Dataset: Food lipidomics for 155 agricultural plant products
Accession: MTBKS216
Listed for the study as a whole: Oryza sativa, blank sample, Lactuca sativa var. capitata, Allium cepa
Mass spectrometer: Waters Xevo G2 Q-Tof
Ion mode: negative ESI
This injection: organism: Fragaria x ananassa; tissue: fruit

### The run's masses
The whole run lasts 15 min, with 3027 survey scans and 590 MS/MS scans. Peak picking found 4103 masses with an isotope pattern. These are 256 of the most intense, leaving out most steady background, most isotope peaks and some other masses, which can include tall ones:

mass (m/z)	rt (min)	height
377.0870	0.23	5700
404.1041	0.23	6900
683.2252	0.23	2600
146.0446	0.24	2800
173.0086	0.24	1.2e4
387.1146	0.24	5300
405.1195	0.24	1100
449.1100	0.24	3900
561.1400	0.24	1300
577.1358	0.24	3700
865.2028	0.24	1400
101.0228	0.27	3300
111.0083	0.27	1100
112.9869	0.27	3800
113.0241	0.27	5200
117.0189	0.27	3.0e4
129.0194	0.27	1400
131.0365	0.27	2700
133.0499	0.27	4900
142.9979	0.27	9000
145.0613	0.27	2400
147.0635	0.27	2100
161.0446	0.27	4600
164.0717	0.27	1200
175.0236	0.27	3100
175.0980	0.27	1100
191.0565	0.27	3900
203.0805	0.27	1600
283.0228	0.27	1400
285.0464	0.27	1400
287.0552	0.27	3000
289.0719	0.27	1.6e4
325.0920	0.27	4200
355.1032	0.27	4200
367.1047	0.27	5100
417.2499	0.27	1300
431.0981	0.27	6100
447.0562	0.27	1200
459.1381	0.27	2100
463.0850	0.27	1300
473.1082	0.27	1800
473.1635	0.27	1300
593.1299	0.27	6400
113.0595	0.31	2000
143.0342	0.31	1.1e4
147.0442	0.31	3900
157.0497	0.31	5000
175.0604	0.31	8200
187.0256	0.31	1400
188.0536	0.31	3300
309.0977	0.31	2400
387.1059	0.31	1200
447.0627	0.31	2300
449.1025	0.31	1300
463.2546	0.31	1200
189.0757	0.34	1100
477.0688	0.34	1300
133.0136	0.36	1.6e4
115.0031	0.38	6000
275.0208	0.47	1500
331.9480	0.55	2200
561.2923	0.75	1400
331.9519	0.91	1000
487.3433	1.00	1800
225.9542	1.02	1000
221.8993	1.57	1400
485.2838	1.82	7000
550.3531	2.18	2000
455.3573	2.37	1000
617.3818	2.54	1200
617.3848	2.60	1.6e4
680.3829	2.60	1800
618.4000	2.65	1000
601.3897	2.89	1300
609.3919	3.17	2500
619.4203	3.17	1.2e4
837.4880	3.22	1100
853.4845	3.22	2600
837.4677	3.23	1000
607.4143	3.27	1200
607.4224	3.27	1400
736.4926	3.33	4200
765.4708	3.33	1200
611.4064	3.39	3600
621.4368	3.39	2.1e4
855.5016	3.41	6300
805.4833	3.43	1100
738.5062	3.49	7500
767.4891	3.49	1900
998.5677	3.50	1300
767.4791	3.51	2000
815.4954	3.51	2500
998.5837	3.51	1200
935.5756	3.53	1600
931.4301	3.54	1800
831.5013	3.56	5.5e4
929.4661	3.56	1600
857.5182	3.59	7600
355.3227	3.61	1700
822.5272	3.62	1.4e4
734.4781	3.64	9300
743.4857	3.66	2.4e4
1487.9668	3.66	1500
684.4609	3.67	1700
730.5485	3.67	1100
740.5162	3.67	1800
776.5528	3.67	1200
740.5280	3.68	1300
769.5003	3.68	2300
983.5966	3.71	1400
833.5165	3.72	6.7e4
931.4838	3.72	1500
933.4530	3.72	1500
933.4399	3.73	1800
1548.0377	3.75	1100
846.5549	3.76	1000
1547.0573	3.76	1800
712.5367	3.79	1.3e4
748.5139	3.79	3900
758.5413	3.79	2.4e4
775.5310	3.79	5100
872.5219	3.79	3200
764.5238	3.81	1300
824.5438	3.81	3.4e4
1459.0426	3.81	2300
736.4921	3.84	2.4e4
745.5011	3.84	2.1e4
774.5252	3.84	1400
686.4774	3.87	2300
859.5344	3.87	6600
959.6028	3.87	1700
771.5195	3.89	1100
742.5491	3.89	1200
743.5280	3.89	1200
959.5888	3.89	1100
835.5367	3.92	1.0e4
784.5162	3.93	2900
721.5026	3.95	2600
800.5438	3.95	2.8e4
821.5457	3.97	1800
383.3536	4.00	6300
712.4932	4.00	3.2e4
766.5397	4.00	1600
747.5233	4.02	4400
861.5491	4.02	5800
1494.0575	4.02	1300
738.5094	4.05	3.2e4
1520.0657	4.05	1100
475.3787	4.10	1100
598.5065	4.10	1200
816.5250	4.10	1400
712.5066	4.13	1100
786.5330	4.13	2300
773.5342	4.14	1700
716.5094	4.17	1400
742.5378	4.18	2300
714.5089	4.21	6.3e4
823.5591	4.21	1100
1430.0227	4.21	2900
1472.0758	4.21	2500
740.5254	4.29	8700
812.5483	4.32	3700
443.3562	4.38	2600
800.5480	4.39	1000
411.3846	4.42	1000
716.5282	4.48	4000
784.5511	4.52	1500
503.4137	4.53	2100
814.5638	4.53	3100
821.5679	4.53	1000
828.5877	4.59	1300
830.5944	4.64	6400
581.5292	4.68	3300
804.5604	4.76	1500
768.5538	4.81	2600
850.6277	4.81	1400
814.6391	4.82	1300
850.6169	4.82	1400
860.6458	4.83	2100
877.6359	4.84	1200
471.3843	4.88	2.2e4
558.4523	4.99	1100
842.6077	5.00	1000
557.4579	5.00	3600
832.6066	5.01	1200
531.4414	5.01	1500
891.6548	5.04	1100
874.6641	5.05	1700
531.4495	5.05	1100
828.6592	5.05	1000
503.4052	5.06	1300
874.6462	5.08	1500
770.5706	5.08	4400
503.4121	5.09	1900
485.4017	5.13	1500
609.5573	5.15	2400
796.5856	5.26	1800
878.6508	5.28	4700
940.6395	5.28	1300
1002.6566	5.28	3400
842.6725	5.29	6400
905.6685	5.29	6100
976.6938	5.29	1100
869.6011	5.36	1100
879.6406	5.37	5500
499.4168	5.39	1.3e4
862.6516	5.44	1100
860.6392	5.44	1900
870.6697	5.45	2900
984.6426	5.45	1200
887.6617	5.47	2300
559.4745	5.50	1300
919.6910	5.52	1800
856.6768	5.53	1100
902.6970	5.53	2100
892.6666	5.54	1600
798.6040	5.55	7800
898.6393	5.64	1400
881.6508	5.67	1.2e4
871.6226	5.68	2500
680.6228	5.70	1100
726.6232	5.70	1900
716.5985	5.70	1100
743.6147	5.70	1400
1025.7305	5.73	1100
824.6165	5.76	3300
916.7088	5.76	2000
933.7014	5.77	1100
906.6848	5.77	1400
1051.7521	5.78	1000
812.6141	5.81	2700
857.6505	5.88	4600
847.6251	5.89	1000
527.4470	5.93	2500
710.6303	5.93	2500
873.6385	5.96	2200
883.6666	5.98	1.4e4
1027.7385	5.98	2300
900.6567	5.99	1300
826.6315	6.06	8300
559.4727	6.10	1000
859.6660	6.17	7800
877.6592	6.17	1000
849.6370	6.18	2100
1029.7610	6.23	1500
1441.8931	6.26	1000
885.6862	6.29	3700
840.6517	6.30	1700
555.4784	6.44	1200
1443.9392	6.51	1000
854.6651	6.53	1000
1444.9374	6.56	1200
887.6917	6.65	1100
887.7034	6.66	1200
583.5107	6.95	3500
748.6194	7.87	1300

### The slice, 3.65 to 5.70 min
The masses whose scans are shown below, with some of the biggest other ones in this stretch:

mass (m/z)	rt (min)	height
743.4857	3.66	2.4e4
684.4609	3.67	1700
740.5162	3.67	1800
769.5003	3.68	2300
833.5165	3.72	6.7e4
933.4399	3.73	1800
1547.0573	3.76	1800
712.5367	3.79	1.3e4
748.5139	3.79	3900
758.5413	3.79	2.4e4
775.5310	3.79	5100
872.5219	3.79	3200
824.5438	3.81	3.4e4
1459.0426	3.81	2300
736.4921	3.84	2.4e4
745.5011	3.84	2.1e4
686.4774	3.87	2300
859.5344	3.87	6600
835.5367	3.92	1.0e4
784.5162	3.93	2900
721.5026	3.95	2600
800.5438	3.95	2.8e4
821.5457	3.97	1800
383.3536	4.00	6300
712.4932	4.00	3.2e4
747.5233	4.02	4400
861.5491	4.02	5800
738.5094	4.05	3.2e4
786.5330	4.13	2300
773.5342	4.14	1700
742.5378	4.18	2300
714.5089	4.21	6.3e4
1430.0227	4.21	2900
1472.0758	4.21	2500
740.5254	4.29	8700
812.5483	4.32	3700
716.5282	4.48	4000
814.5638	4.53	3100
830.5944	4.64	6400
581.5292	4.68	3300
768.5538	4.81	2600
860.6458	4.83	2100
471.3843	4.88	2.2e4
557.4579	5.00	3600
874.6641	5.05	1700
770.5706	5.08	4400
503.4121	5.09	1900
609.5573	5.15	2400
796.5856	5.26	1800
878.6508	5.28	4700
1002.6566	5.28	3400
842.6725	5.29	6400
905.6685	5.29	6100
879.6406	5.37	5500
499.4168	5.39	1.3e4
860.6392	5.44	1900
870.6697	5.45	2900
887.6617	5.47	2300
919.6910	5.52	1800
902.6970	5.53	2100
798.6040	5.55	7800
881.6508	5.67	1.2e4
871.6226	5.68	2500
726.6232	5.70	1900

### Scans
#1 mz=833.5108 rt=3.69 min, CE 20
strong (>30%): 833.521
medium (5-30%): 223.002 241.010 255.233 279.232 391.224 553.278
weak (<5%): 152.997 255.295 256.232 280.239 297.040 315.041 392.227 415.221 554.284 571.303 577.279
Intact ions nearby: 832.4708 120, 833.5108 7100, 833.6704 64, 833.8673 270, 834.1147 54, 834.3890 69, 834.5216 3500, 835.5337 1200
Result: C43H78O13P-; most likely C43H79O13P as [M-H]-. No structure assigned. Estimated probability 0.95. Class: Glycerophospholipids.
Fragment ions:
- 152.997 = C3H6O5P-
- 241.010 = C6H10O8P-
- 255.233 = C16H31O2-
- 279.232 = C18H31O2-
- 315.041 = C16H12O5P-
- 553.278 = C25H46O11P-
- 571.303 = C29H48O9P-
- 577.279 = C27H46O11P-
- 833.521 = precursor

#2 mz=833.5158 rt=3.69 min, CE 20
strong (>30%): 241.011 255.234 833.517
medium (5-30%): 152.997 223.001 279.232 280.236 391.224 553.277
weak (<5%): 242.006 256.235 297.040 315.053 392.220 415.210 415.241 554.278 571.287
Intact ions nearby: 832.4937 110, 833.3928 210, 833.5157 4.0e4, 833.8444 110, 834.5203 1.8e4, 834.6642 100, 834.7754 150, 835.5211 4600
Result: The fragments point to phosphatidylinositol: PI 16:0_18:2, C43H79O13P, [M-H]-.
Fragment ions:
- 223.001 = C6H8O7P-
- 241.011 = C6H10O8P-
- 255.234 = C16H31O2-
- 279.232 = C18H31O2-
- 315.053 = C16H11O7-
- 553.277 = C25H46O11P-
- 571.287 = C25H48O12P-
- 833.517 = precursor

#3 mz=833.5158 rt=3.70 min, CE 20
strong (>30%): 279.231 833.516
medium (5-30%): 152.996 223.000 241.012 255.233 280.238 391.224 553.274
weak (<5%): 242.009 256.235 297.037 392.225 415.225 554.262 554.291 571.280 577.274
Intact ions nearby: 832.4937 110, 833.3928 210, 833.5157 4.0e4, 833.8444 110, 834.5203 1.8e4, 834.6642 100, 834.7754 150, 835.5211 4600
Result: PI 16:0_18:2, C43H79O13P, [M-H]-; phosphatidylinositol by its class-specific fragments. Chain lengths come from the fragments; sn-positions and double-bond positions are open.
Fragment ions:
- 152.996 = C3H6O5P-
- 223.000 = C6H8O7P-
- 255.233 = C16H31O2-
- 279.231 = C18H31O2-
- 297.037 = C9H14O9P-
- 391.224 = C19H36O6P-
- 553.274 = C25H46O11P-
- 577.274 = C27H46O11P-
- 833.516 = precursor

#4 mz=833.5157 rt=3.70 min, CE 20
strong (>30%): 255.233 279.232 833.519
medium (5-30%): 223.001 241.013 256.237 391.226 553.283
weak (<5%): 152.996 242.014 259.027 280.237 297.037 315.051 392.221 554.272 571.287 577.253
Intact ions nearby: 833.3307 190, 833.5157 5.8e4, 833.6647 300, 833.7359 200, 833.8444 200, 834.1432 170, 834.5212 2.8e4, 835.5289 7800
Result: phosphatidylinositol; PI 16:0_18:2; C43H79O13P; [M-H]-. Chain lengths come from the fragments; sn-positions and double-bond positions are open.
Fragment ions:
- 152.996 = C3H6O5P-
- 223.001 = C6H8O7P-
- 255.233 = C16H31O2-
- 259.027 = C13H7O6-
- 279.232 = C18H31O2-
- 315.051 = C16H11O7-
- 571.287 = C25H48O12P-
- 833.519 = precursor

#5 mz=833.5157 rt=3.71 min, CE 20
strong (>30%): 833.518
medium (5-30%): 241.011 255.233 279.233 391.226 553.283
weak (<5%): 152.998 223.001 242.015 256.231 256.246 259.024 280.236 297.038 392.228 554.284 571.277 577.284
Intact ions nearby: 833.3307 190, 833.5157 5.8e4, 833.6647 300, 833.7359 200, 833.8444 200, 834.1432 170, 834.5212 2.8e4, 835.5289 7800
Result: Lipid: PI 16:0_18:2 (C43H79O13P, [M-H]-).
Fragment ions:
- 223.001 = C6H8O7P-
- 241.011 = C6H10O8P-
- 255.233 = C16H31O2-
- 279.233 = C18H31O2-
- 833.518 = precursor

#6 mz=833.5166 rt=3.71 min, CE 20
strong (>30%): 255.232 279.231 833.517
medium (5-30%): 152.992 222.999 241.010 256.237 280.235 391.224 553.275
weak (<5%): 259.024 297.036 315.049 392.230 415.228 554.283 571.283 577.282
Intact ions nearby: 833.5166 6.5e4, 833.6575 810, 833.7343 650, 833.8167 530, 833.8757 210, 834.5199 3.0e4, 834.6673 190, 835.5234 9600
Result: [M-H]- of PI 16:0_18:2, C43H79O13P (rule-based lipid annotation).
Fragment ions:
- 241.010 = C6H10O8P-
- 255.232 = C16H31O2-
- 279.231 = C18H31O2-
- 553.275 = C25H46O11P-
- 833.517 = precursor

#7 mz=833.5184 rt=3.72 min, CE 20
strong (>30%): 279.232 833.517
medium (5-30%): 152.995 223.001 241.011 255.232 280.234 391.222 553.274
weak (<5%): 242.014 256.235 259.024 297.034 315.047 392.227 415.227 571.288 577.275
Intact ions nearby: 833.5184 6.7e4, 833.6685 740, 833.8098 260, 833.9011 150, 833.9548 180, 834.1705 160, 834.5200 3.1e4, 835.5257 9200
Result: Lipid: PI 16:0_18:2 (C43H79O13P, [M-H]-). Chain lengths come from the fragments; sn-positions and double-bond positions are open.
Fragment ions:
- 152.995 = C3H6O5P-
- 241.011 = C6H10O8P-
- 255.232 = C16H31O2-
- 279.232 = C18H31O2-
- 553.274 = C25H46O11P-
- 571.288 = C25H48O12P-
- 577.275 = C27H46O11P-
- 833.517 = precursor

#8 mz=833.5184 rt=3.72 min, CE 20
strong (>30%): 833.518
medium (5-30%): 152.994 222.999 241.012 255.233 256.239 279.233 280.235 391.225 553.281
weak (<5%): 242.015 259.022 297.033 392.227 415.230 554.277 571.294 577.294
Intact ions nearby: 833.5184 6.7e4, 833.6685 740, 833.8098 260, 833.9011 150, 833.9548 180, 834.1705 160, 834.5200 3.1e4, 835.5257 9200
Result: Fragments are those of a phosphatidylinositol. Mass fits PI 16:0_18:2, C43H79O13P, as [M-H]-. Double-bond positions are not determined.
Fragment ions:
- 222.999 = C6H8O7P-
- 255.233 = C16H31O2-
- 279.233 = C18H31O2-
- 553.281 = C25H46O11P-
- 833.518 = precursor

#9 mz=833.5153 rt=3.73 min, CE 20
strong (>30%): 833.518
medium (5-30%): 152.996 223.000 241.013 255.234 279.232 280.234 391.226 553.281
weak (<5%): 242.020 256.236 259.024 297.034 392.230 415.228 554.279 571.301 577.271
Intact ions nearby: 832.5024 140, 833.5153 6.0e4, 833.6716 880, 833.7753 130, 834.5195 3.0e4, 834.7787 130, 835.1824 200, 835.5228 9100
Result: Level 3: PI 16:0_18:2 | C43H79O13P | [M-H]-.
Fragment ions:
- 152.996 = C3H6O5P-
- 223.000 = C6H8O7P-
- 255.234 = C16H31O2-
- 279.232 = C18H31O2-
- 571.301 = C29H48O9P-
- 833.518 = precursor

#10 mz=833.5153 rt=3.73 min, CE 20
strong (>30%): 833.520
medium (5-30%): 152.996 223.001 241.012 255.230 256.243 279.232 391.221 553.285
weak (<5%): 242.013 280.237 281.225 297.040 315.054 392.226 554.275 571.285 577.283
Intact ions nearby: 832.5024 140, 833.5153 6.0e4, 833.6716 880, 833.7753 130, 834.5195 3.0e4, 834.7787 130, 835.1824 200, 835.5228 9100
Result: Fragments are those of a phosphatidylinositol. Mass fits PI 16:0_18:2, C43H79O13P, as [M-H]-. Double-bond positions are not determined.
Fragment ions:
- 152.996 = C3H6O5P-
- 223.001 = C6H8O7P-
- 241.012 = C6H10O8P-
- 255.230 = C16H31O2-
- 279.232 = C18H31O2-
- 571.285 = C25H48O12P-
- 833.520 = precursor

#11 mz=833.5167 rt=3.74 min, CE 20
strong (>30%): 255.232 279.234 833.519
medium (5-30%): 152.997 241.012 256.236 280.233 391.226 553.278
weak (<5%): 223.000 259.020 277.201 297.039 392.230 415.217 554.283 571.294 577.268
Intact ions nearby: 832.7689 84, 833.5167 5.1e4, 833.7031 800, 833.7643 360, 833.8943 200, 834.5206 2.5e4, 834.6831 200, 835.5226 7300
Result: PI 16:0_18:2, C43H79O13P, [M-H]-; phosphatidylinositol by its class-specific fragments. Double-bond positions are not determined.
Fragment ions:
- 152.997 = C3H6O5P-
- 223.000 = C6H8O7P-
- 241.012 = C6H10O8P-
- 255.232 = C16H31O2-
- 277.201 = C14H29O5-
- 279.234 = C18H31O2-
- 553.278 = C25H46O11P-
- 571.294 = C25H48O12P-
- 833.519 = precursor

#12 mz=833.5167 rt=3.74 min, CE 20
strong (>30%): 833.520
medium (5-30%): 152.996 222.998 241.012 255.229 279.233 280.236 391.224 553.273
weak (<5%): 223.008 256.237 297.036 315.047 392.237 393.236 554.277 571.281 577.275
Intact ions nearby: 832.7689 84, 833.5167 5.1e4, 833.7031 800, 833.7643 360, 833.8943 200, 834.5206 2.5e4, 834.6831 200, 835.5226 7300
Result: The ion is C43H78O13P-. Estimated probability 1.00. Class: Glycerophospholipids.
Fragment ions:
- 152.996 = C3H6O5P-
- 223.008 = C6H7O9-
- 241.012 = C6H10O8P-
- 279.233 = C18H31O2-
- 391.224 = C19H36O6P-
- 553.273 = C25H46O11P-
- 577.275 = C27H46O11P-
- 833.520 = precursor

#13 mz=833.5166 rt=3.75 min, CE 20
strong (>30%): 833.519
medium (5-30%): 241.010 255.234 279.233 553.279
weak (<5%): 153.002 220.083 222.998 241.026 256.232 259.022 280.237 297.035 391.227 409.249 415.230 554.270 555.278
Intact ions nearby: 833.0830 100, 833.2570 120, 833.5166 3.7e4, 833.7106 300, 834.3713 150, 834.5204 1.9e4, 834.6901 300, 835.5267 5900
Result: PI 16:0_18:2, C43H79O13P, [M-H]-; phosphatidylinositol by its class-specific fragments.
Fragment ions:
- 241.010 = C6H10O8P-
- 241.026 = C10H10O5P-
- 255.234 = C16H31O2-
- 259.022 = C6H12O9P-
- 279.233 = C18H31O2-
- 409.249 = C23H38O4P-
- 553.279 = C25H46O11P-
- 833.519 = precursor

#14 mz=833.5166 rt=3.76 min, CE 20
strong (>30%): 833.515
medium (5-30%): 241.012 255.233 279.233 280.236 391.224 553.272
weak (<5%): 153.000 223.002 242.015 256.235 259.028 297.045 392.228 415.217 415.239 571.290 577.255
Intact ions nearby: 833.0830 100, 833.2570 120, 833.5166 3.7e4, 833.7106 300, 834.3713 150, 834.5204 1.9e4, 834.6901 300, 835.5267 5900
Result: PI 16:0_18:2, C43H79O13P, [M-H]-; phosphatidylinositol by its class-specific fragments.
Fragment ions:
- 255.233 = C16H31O2-
- 279.233 = C18H31O2-
- 391.224 = C19H36O6P-
- 571.290 = C25H48O12P-
- 833.515 = precursor

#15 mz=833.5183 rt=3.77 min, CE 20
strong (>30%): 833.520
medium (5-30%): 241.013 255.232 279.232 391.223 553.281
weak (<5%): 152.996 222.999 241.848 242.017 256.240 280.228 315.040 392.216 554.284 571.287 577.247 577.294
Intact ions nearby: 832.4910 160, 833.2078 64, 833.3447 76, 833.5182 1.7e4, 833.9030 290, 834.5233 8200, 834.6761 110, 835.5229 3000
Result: phosphatidylinositol; PI 16:0_18:2; C43H79O13P; [M-H]-. Chain lengths come from the fragments; sn-positions and double-bond positions are open.
Fragment ions:
- 152.996 = C3H6O5P-
- 255.232 = C16H31O2-
- 279.232 = C18H31O2-
- 315.040 = C16H12O5P-
- 391.223 = C19H36O6P-
- 571.287 = C25H48O12P-
- 577.294 = C24H50O13P-
- 833.520 = precursor

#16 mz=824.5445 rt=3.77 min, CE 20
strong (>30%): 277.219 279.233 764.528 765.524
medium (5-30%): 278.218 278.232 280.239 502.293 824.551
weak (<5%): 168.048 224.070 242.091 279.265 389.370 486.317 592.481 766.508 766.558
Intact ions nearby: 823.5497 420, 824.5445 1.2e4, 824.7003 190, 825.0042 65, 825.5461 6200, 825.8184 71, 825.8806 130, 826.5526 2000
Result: Lipid: PC 18:2_18:3 (C44H78NO8P, [M+HCOO]-).
Fragment ions:
- 277.219 = C18H29O2-
- 278.232 = C14H32NO4-
- 279.233 = C18H31O2-
- 502.293 = C25H45NO7P-
- 824.551 = precursor

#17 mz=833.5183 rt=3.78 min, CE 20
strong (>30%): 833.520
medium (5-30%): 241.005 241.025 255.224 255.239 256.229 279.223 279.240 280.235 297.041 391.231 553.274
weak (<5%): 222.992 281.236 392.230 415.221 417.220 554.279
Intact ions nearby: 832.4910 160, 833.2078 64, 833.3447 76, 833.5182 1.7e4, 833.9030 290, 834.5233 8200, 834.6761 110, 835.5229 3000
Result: C43H78O13P-; most likely C43H79O13P as [M-H]-. No structure assigned. Estimated probability 0.98. Class: Glycerophospholipids.
Fragment ions:
- 241.025 = C10H10O5P-
- 297.041 = C16H9O6-
- 553.274 = C25H46O11P-
- 833.520 = precursor

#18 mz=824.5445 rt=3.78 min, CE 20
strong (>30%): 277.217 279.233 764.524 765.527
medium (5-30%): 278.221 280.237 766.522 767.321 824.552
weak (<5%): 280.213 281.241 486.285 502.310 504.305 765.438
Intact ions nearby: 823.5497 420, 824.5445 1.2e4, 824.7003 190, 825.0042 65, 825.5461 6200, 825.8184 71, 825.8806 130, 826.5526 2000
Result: The fragments point to phosphatidylcholine: PC 18:2_18:3, C44H78NO8P, [M+HCOO]-. Double-bond positions are not determined.
Fragment ions:
- 277.217 = C18H29O2-
- 279.233 = C18H31O2-
- 764.524 = C43H75NO8P- loss of C2H4O2
- 824.552 = precursor

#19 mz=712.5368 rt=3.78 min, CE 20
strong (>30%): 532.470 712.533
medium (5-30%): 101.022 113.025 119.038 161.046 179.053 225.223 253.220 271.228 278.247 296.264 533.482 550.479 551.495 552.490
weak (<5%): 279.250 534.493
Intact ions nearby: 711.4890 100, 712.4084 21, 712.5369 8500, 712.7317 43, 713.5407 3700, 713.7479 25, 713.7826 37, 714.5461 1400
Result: C40H74NO9-; most likely C40H75NO9 as [M-H]-. No structure assigned. Estimated probability 0.98. Class: Sphingolipids.
Fragment ions:
- 113.025 = C5H5O3-
- 161.046 = C6H9O5-
- 225.223 = C15H29O-
- 271.228 = C16H31O3-
- 278.247 = C18H32NO-
- 534.493 = C34H64NO3-
- 550.479 = C34H64NO4-
- 712.533 = precursor

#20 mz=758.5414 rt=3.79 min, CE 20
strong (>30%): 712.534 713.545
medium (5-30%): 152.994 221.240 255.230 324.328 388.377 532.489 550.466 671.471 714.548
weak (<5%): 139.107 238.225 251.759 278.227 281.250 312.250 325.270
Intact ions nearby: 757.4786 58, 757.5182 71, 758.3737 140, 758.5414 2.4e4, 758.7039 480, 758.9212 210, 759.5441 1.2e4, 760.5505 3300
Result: Appears at about the same time as scan 19, and together they fit one molecule, C40H75NO9, as [M-H]- there and [M+HCOO]- here. That would make the ion C41H76NO11-.
Fragment ions:
- 324.328 = C21H42NO-
- 388.377 = C23H50NO3-
- 532.489 = C38H62N-
- 550.466 = C30H64NO7-
- 671.471 = C37H67O10- loss of C4H9NO
- 712.534 = C40H74NO9- loss of CH2O2

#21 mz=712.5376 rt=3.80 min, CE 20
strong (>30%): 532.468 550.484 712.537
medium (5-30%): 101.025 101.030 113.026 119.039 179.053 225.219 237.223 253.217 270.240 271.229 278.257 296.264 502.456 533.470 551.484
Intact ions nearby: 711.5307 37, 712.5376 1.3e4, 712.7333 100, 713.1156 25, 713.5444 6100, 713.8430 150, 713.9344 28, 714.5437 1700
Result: C40H74NO9-; most likely C40H75NO9 as [M-H]-. No structure assigned. Estimated probability 0.95.
Fragment ions:
- 101.025 = C4H5O3-
- 237.223 = C16H29O-
- 253.217 = C16H29O2-
- 271.229 = C16H31O3-
- 550.484 = C34H64NO4-
- 712.537 = precursor

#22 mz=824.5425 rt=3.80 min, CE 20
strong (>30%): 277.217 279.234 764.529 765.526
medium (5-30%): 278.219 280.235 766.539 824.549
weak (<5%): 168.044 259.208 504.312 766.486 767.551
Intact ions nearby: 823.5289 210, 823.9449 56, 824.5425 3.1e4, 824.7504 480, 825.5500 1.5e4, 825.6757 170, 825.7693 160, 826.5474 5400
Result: phosphatidylcholine; PC 18:2_18:3; C44H78NO8P; [M+HCOO]-.
Fragment ions:
- 277.217 = C18H29O2-
- 279.234 = C18H31O2-
- 504.312 = C25H47NO7P-
- 766.539 = C43H77NO8P- loss of C2H2O2
- 824.549 = precursor

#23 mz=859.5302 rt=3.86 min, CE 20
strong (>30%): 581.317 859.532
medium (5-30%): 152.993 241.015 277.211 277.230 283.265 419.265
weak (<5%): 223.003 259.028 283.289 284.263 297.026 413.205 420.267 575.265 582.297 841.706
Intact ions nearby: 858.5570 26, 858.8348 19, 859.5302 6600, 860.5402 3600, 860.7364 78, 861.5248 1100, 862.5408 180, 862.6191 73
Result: The ion is C45H80O13P-. Estimated probability 0.91. Class: Glycerophospholipids.
Fragment ions:
- 283.265 = C18H35O2-
- 297.026 = C12H9O9-
- 419.265 = C21H39O8-
- 859.532 = precursor

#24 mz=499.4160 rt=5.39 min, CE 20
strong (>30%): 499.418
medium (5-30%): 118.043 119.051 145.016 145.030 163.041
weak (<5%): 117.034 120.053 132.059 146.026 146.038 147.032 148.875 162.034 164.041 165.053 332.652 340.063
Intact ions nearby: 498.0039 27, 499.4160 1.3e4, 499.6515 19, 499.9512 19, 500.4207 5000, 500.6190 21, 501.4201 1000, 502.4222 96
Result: [M-H]- of C33H56O3; probably tetracosyl 3-(4-hydroxyphenyl)prop-2-enoate, CCCCCCCCCCCCCCCCCCCCCCCCOC(=O)C=Cc1ccc(O)cc1 or a near isomer. Estimated probability 0.74. Class: Cinnamic acids and derivatives.
Fragment ions:
- 117.034 = C8H5O-
- 119.051 = C8H7O-
- 145.030 = C9H5O2-
- 163.041 = C9H7O3-
- 499.418 = precursor

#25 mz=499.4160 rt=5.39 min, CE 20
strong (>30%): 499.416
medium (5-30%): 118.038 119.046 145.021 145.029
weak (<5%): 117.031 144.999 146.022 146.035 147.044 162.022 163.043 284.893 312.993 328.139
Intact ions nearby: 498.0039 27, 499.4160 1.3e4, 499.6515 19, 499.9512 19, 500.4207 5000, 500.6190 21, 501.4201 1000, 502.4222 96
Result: The ion is C33H55O3-. This scan alone may not settle the call.

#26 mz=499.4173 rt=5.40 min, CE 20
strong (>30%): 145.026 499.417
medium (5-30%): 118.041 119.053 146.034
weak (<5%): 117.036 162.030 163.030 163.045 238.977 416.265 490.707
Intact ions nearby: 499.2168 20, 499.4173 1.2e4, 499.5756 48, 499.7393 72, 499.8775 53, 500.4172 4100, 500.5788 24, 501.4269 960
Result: The ion is C33H55O3-. This scan alone may not settle the call.

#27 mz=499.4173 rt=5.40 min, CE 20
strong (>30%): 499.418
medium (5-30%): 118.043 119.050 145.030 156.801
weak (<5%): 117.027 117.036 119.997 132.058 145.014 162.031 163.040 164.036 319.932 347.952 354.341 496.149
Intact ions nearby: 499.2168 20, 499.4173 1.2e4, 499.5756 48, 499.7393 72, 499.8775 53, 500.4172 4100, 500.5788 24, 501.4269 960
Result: [M-H]- of C33H56O3; probably tetracosyl 3-(4-hydroxyphenyl)prop-2-enoate, CCCCCCCCCCCCCCCCCCCCCCCCOC(=O)C=Cc1ccc(O)cc1 or a near isomer. Estimated probability 0.73. Class: Cinnamic acids and derivatives.
Fragment ions:
- 119.050 = C8H7O-
- 145.030 = C9H5O2-
- 163.040 = C9H7O3-
- 499.418 = precursor

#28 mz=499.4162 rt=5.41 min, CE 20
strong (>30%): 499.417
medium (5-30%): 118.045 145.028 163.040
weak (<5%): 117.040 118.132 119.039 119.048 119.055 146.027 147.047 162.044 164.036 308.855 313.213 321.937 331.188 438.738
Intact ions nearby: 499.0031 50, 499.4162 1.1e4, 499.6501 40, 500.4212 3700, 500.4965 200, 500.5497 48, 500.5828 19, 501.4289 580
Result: The ion is C33H55O3-. This scan alone may not settle the call.

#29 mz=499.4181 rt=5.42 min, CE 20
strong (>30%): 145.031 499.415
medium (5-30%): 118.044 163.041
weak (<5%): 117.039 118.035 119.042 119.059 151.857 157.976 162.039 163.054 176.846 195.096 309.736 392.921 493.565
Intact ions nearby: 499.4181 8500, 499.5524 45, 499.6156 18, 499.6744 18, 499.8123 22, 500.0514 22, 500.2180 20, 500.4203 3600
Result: [M-H]- of C33H56O3; probably tetracosyl 3-(4-hydroxyphenyl)prop-2-enoate, CCCCCCCCCCCCCCCCCCCCCCCCOC(=O)C=Cc1ccc(O)cc1 or a near isomer. Estimated probability 0.72. Class: Cinnamic acids and derivatives. This scan alone may not settle the call.
Fragment ions:
- 145.031 = C9H5O2-
- 499.415 = precursor

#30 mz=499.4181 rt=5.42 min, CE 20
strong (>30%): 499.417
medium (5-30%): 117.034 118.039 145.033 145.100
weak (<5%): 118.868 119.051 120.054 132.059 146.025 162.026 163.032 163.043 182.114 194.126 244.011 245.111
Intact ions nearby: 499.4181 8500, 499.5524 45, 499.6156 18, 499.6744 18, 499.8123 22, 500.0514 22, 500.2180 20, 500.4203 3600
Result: The ion is C33H55O3-. This scan alone may not settle the call.

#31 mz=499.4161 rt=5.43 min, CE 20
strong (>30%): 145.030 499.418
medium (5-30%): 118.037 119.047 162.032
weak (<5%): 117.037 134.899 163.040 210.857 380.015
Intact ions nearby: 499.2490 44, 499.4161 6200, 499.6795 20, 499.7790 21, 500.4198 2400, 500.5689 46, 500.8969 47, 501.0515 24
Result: Tentatively tetracosyl 3-(4-hydroxyphenyl)prop-2-enoate, CCCCCCCCCCCCCCCCCCCCCCCCOC(=O)C=Cc1ccc(O)cc1 or a related isomer (C33H56O3, [M-H]-). This scan alone may not settle the call. Estimated probability 0.59.
Fragment ions:
- 145.030 = C9H5O2-
- 163.040 = C9H7O3-
- 499.418 = precursor

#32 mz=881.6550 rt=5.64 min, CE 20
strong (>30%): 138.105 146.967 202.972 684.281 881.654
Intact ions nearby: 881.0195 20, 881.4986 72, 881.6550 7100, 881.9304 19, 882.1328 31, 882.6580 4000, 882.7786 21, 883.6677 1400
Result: Best ion formula, uncertain: C54H89O9-. This scan alone may not settle the call.

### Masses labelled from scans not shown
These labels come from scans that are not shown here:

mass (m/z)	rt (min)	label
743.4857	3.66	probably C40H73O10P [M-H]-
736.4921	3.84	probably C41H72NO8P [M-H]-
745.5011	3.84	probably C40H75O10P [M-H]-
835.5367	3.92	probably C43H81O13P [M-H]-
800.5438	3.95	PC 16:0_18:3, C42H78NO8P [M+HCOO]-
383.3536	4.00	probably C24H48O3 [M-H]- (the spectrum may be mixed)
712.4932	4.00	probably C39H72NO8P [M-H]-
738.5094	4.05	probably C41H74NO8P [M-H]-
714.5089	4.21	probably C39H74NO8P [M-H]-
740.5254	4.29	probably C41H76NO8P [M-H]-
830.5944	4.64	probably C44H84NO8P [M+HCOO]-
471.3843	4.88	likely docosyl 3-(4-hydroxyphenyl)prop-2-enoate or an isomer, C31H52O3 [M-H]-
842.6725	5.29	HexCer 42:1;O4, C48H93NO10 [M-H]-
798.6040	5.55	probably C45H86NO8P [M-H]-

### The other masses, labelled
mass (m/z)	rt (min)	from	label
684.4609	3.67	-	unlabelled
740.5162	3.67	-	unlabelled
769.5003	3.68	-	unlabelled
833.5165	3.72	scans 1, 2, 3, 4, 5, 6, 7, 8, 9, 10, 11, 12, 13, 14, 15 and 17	PI 16:0_18:2, C43H79O13P [M-H]-
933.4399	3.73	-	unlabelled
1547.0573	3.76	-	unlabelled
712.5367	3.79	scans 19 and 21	probably C40H75NO9 [M-H]-
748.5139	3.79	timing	probably [M+Cl]- of the molecule that gives 712.5367 (C40H75NO9)
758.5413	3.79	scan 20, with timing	probably [M+HCOO]- of the molecule that gives 712.5367 (C40H75NO9)
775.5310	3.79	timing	probably [M+NO3]- of the molecule that gives 712.5367 (C40H75NO9)
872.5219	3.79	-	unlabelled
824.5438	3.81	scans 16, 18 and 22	PC 18:2_18:3, C44H78NO8P [M+HCOO]-
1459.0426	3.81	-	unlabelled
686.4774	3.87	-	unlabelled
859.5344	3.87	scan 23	C45H80O13P-
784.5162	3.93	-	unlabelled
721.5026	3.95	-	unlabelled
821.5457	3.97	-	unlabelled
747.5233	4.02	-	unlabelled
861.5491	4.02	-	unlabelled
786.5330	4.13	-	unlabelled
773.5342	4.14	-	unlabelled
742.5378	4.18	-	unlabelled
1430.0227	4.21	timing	probably [2M-H]- of the molecule that gives 714.5089 (C39H74NO8P)
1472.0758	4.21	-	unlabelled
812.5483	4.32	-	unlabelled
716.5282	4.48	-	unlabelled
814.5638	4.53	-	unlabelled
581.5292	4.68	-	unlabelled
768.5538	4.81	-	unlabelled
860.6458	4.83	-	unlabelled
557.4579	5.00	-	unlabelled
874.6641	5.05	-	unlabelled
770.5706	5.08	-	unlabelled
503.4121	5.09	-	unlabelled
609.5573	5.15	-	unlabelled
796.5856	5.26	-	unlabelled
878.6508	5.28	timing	probably [M+Cl]- of the molecule that gives 842.6725 (HexCer 42:1;O4)
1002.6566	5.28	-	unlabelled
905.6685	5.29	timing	probably [M+NO3]- of the molecule that gives 842.6725 (HexCer 42:1;O4)
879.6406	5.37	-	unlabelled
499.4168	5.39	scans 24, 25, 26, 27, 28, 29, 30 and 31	likely tetracosyl 3-(4-hydroxyphenyl)prop-2-enoate or an isomer, C33H56O3 [M-H]-
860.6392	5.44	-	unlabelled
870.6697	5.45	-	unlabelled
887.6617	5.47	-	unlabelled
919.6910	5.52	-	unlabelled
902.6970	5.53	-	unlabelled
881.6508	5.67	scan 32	tentatively C54H89O9-
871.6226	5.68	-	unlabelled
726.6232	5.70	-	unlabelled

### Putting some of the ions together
- At 3.79 min, 4 masses probably come from one molecule, C40H75NO9: 712.5367 [M-H]-, 758.5413 [M+HCOO]-, 748.5139 [M+Cl]- and 775.5310 [M+NO3]-.
- At 4.21 min, 2 masses probably come from one molecule, C39H74NO8P: 714.5089 [M-H]- and 1430.0227 [2M-H]-.
- At 5.29 min, 3 masses probably come from one molecule, HexCer 42:1;O4 (C48H93NO10): 842.6725 [M-H]-, 878.6508 [M+Cl]- and 905.6685 [M+NO3]-.